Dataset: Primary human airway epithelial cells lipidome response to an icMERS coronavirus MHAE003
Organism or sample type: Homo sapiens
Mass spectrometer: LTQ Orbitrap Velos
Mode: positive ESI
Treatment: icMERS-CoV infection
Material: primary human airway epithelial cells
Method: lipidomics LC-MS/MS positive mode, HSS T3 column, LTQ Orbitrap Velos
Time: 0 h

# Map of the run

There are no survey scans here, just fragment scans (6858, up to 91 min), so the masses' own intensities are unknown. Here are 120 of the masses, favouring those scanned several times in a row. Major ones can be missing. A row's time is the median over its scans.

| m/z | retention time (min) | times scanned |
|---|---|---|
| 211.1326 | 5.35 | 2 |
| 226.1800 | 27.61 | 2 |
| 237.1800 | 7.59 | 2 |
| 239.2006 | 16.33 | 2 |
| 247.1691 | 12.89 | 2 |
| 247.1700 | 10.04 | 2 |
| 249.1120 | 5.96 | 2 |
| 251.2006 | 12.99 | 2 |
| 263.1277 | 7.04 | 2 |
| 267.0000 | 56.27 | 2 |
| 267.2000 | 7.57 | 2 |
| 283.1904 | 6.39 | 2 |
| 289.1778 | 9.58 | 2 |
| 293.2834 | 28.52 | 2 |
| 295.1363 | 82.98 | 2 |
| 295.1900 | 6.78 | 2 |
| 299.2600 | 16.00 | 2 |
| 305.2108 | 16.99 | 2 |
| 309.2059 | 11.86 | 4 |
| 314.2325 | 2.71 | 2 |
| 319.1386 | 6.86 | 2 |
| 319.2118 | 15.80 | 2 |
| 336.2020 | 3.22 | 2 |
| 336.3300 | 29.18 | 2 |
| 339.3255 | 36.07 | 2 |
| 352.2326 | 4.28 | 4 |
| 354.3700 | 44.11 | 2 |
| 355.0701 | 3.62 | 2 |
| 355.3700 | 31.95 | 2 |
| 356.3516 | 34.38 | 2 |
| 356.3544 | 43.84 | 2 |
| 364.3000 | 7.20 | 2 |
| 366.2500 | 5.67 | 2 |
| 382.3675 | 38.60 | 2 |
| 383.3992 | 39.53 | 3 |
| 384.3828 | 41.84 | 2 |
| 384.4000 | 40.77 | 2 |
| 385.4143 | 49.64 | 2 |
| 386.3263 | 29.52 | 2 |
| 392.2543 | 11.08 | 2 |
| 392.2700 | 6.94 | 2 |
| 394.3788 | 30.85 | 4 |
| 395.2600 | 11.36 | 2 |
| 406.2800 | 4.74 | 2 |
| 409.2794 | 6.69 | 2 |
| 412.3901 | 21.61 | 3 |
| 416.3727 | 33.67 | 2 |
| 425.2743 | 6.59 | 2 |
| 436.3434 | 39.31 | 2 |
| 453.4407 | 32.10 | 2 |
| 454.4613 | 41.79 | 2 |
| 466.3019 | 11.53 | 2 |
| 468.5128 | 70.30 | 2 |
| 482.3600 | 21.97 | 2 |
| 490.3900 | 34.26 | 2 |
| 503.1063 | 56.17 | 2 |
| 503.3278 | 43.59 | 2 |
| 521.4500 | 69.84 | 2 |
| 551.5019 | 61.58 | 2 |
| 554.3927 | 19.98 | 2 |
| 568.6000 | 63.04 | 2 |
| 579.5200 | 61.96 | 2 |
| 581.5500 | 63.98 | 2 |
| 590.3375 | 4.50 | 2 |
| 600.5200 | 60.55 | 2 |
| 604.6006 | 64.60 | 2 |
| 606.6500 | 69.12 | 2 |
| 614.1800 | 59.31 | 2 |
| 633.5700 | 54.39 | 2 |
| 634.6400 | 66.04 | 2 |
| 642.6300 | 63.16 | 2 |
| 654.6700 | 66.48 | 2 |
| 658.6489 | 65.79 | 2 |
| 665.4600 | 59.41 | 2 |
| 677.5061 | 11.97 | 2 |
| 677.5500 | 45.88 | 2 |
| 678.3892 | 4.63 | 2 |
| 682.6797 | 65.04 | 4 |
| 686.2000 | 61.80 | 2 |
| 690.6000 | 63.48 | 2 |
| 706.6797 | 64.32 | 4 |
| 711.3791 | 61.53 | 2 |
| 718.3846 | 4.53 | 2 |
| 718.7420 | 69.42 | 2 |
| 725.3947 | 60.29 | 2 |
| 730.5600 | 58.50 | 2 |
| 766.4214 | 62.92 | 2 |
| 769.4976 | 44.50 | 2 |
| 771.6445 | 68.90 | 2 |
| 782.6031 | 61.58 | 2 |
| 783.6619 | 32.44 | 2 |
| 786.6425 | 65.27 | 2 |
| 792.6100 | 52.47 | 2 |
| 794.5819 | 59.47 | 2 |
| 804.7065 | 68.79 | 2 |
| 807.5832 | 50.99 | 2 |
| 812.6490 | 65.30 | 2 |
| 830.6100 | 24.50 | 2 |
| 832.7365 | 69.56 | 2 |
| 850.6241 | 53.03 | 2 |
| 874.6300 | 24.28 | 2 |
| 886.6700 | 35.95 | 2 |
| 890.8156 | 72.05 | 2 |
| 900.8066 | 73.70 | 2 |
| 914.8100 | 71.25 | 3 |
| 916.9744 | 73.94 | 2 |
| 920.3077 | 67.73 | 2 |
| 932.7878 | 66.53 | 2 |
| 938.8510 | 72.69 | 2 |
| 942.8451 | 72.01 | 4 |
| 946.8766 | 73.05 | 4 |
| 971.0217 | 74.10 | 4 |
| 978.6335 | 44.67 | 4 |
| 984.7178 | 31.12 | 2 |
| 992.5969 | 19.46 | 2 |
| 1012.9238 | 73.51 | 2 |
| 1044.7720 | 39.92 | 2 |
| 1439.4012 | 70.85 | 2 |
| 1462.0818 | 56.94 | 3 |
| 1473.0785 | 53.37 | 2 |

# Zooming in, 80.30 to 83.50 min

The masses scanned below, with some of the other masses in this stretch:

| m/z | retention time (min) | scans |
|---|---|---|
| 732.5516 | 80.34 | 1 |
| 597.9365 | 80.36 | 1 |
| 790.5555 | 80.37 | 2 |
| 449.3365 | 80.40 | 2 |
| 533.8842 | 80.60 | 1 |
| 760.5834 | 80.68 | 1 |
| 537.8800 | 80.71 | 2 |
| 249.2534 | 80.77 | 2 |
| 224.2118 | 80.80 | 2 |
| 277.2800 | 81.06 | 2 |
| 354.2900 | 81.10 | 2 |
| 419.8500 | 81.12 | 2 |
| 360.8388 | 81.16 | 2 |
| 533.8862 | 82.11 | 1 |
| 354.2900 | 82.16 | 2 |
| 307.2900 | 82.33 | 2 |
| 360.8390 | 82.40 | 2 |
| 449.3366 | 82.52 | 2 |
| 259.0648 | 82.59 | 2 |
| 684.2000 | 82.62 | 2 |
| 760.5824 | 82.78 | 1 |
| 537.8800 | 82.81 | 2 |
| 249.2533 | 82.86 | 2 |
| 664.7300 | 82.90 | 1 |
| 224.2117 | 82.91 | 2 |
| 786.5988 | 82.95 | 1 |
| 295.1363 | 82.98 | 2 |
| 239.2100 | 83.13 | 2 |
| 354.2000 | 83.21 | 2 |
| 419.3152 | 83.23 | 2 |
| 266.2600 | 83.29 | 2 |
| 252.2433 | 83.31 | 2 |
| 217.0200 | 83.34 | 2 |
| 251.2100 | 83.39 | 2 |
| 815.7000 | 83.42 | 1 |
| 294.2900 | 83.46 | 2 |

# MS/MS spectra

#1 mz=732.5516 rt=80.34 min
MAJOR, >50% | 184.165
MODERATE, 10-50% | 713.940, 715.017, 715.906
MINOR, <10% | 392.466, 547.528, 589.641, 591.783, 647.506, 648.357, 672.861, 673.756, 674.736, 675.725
Tentative composition C40H79NO8P+. Much of the strong signal is not assigned to this ion.

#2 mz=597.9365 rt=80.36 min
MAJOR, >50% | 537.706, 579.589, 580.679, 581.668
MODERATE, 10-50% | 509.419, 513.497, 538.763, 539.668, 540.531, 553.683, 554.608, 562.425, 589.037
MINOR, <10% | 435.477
Reads as inorganic or metal-containing ion. (p = 0.65)

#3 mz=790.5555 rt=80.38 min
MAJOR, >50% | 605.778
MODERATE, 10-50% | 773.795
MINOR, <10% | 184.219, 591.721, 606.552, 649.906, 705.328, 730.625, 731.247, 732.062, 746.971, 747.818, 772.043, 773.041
Tentative composition C42H81NO10P+. A better scan would help confirm this. Much of the strong signal is not assigned to this ion.

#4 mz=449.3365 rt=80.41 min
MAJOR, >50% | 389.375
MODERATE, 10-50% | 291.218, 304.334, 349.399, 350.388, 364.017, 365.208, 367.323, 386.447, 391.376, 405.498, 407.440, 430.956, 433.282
Tentative composition C26H45N2O4+. A better scan would help confirm this.

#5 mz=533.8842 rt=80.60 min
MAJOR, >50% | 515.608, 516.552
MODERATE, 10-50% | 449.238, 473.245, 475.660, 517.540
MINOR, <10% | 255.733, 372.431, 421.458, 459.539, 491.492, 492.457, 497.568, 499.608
Reads as inorganic or metal-containing ion. A better scan would help confirm this. (p = 0.65)

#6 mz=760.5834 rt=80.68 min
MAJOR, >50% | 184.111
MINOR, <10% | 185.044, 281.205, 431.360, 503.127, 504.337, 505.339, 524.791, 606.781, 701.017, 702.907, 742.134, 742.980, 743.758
Probably PC 34:1, C42H82NO8P, as [M+H]+. (p = 0.77).
Peak assignments:
- 184.111: C13H14N+

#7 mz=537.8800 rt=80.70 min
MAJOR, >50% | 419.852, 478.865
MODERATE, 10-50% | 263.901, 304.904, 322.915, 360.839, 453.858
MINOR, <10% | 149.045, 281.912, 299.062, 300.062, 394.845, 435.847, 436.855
Reads as inorganic or metal-containing ion. (p = 0.80)

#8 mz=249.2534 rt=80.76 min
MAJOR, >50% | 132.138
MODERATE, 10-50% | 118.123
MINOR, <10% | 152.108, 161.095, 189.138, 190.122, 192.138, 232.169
Low-mass fragments fit 132.138 C7H18NO+, 118.123 C6H16NO+.

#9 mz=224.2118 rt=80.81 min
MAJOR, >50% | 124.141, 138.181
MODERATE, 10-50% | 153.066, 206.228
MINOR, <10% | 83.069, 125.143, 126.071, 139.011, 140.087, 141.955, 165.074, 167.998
Composition C13H26N3+; not identified further. A better scan would help confirm this. Much of the strong signal is not assigned to this ion.

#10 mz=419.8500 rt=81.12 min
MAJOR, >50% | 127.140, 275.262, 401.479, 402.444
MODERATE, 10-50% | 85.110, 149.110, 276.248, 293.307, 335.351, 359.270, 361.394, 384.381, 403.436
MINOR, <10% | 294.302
Reads as inorganic or metal-containing ion. A better scan would help confirm this. (p = 0.78)

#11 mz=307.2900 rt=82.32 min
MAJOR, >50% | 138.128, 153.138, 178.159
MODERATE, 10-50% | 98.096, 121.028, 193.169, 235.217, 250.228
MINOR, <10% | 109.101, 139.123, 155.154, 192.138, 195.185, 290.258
Low-mass fragments fit 98.096 C6H12N+.

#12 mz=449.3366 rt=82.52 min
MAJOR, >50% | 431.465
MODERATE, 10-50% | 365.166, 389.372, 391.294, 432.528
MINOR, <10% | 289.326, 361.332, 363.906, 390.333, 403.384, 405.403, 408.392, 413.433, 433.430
Tentative composition C26H45N2O4+. A better scan would help confirm this. Much of the strong signal is not assigned to this ion.

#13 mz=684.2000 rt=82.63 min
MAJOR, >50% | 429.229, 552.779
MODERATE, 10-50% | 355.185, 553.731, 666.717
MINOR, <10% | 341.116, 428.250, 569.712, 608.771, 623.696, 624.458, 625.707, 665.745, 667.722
Reads as siloxane background ion. A better scan would help confirm this. (p = 0.93)

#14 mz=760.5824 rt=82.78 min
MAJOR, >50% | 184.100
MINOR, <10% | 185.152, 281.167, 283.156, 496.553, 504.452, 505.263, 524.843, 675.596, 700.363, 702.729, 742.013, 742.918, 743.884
Tentative composition C42H83NO8P+. (p = 0.63)

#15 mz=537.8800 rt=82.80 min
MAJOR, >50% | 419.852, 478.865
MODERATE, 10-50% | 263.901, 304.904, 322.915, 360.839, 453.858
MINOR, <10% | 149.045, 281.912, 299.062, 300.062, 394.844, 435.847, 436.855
Reads as inorganic or metal-containing ion. (p = 0.80)

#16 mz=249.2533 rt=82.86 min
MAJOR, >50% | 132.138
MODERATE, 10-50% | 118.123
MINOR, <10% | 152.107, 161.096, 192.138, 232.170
Low-mass fragments fit 132.138 C7H18NO+, 118.123 C6H16NO+.

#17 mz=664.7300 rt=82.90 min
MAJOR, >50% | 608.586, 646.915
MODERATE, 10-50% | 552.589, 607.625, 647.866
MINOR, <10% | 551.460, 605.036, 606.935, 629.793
Reads as inorganic or metal-containing ion. A better scan would help confirm this. (p = 0.78)

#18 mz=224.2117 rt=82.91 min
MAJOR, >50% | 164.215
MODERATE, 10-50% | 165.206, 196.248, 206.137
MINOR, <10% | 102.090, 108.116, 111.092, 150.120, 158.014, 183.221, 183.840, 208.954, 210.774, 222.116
Composition C13H26N3+; not identified further. A better scan would help confirm this. Much of the strong signal is not assigned to this ion.

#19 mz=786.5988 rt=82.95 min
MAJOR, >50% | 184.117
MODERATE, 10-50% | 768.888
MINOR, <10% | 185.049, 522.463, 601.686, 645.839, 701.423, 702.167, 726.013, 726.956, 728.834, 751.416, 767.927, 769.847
Tentative composition C44H85NO8P+. Much of the strong signal is not assigned to this ion.

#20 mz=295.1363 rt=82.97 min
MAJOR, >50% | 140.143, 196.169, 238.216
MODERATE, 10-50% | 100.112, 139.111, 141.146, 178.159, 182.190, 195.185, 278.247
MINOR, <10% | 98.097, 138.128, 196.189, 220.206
Low-mass fragments fit 100.112 C6H14N+, 98.097 C6H12N+.

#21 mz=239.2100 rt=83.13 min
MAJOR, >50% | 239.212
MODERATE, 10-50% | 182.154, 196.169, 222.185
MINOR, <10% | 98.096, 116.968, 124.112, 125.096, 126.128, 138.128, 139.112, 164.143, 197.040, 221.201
Ion C14H27N2O+, likely [M+H]+ of C14H26N2O; structure open. (p = 0.70).
Peak assignments:
- 239.212: C14H27N2O+ (precursor)
- 222.185: C14H24NO+ (loss of NH3)
- 221.201: C14H25N2+ (loss of H2O)
- 196.169: C12H22NO+ (loss of C2H5N)
- 182.154: C11H20NO+ (loss of C3H7N)
- 164.143: C11H18N+ (loss of C3H9NO)
- 139.112: C9H15O+ (loss of C5H12N2)
- 138.128: C9H16N+ (loss of C5H11NO)
- 126.128: C8H16N+ (loss of C6H11NO)
- 125.096: C8H13O+ (loss of C6H14N2)
- 124.112: C8H14N+ (loss of C6H13NO)
- 98.096: C6H12N+ (loss of C8H15NO)

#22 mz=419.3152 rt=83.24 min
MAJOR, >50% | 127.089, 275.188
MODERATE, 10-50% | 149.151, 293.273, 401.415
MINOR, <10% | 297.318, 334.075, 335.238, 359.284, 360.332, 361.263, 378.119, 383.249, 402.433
Tentative composition C26H43O4+. A better scan would help confirm this. Much of the strong signal is not assigned to this ion.

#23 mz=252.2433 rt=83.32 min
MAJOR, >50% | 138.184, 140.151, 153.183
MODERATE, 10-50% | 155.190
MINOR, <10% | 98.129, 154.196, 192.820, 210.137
Composition C15H30N3+; not identified further. A better scan would help confirm this. Much of the strong signal is not assigned to this ion.

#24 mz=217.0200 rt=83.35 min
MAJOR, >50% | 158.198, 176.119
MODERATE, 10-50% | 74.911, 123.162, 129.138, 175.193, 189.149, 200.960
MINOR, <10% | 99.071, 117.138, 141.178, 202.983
Unassigned.

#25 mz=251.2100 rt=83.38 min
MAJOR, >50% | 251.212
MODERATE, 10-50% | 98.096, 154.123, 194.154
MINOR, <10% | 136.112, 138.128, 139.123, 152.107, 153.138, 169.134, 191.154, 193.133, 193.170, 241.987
Tentative formulas, best first: C15H27N2O+, score 0.86. If right, neutral C15H26N2O, [M+H]+. Assuming C15H27N2O+: peaks explained: 194.154 C12H20NO+, 193.170 C12H21N2+, 193.133 C11H17N2O+, 191.154 C12H19N2+, 169.134 C9H17N2O+, 154.123 C9H16NO+, 153.138 C9H17N2+, 152.107 C9H14NO+, 139.123 C8H15N2+, 138.128 C9H16N+, 136.112 C9H14N+, 98.096 C6H12N+.

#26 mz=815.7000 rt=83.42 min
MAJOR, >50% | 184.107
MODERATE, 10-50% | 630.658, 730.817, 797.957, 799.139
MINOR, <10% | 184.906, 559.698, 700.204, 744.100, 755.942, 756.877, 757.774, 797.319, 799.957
Tentative composition C47H96N2O6P+. Much of the strong signal is not assigned to this ion.

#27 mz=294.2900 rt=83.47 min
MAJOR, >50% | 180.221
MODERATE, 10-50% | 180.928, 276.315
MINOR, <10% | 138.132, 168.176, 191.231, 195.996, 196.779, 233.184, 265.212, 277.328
Composition C18H36N3+; not identified further. A better scan would help confirm this. Much of the strong signal is not assigned to this ion.

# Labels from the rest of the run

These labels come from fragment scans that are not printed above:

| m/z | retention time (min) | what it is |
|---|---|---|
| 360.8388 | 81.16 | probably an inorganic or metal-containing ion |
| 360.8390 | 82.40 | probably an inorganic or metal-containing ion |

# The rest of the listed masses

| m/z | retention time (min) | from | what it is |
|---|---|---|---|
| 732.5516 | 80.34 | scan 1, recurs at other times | tentatively C40H79NO8P+ (the spectrum may be mixed) (perhaps background, or a peak's tail) |
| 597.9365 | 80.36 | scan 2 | probably an inorganic or metal-containing ion |
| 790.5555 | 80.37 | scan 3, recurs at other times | tentatively C42H81NO10P+ (the spectrum may be mixed) (perhaps background, or a peak's tail) |
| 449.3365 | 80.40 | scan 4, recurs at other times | tentatively C26H45N2O4+ (perhaps background, or a peak's tail) |
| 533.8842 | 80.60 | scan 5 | probably an inorganic or metal-containing ion |
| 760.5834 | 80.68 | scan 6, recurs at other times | likely PC 34:1, C42H82NO8P [M+H]+ (perhaps background, or a peak's tail) |
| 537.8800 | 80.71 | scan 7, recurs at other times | probably an inorganic or metal-containing ion (perhaps background, or a peak's tail) |
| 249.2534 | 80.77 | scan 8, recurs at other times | no label (perhaps background, or a peak's tail) |
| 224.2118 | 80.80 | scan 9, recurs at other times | probably C13H26N3+ (the spectrum may be mixed) (perhaps background, or a peak's tail) |
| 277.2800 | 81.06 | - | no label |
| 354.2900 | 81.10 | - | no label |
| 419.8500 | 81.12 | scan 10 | probably an inorganic or metal-containing ion |
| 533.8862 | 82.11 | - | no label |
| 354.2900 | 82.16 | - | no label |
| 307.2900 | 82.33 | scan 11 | no label |
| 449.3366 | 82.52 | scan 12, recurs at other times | tentatively C26H45N2O4+ (the spectrum may be mixed) (perhaps background, or a peak's tail) |
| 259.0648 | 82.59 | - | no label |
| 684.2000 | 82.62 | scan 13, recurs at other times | probably a siloxane background ion (perhaps background, or a peak's tail) |
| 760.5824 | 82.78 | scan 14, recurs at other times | tentatively C42H83NO8P+ (perhaps background, or a peak's tail) |
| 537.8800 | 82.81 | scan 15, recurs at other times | probably an inorganic or metal-containing ion (perhaps background, or a peak's tail) |
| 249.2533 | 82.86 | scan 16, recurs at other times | no label (perhaps background, or a peak's tail) |
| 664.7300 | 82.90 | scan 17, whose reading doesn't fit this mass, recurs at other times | no label (perhaps background, or a peak's tail) |
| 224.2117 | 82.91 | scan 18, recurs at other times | probably C13H26N3+ (the spectrum may be mixed) (perhaps background, or a peak's tail) |
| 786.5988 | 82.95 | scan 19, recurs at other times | tentatively C44H85NO8P+ (the spectrum may be mixed) (perhaps background, or a peak's tail) |
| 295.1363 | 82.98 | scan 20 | no label |
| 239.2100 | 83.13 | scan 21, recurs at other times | probably C14H26N2O [M+H]+ (perhaps background, or a peak's tail) |
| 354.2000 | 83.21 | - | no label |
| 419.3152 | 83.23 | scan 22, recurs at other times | tentatively C26H43O4+ (the spectrum may be mixed) (perhaps background, or a peak's tail) |
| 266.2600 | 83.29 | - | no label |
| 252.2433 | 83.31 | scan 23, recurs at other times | probably C15H30N3+ (the spectrum may be mixed) (perhaps background, or a peak's tail) |
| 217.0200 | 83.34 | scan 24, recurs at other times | no label (perhaps background, or a peak's tail) |
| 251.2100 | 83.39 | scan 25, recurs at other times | no label (perhaps background, or a peak's tail) |
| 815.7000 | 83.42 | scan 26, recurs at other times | tentatively C47H96N2O6P+ (the spectrum may be mixed) (perhaps background, or a peak's tail) |
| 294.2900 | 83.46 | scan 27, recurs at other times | probably C18H36N3+ (the spectrum may be mixed) (perhaps background, or a peak's tail) |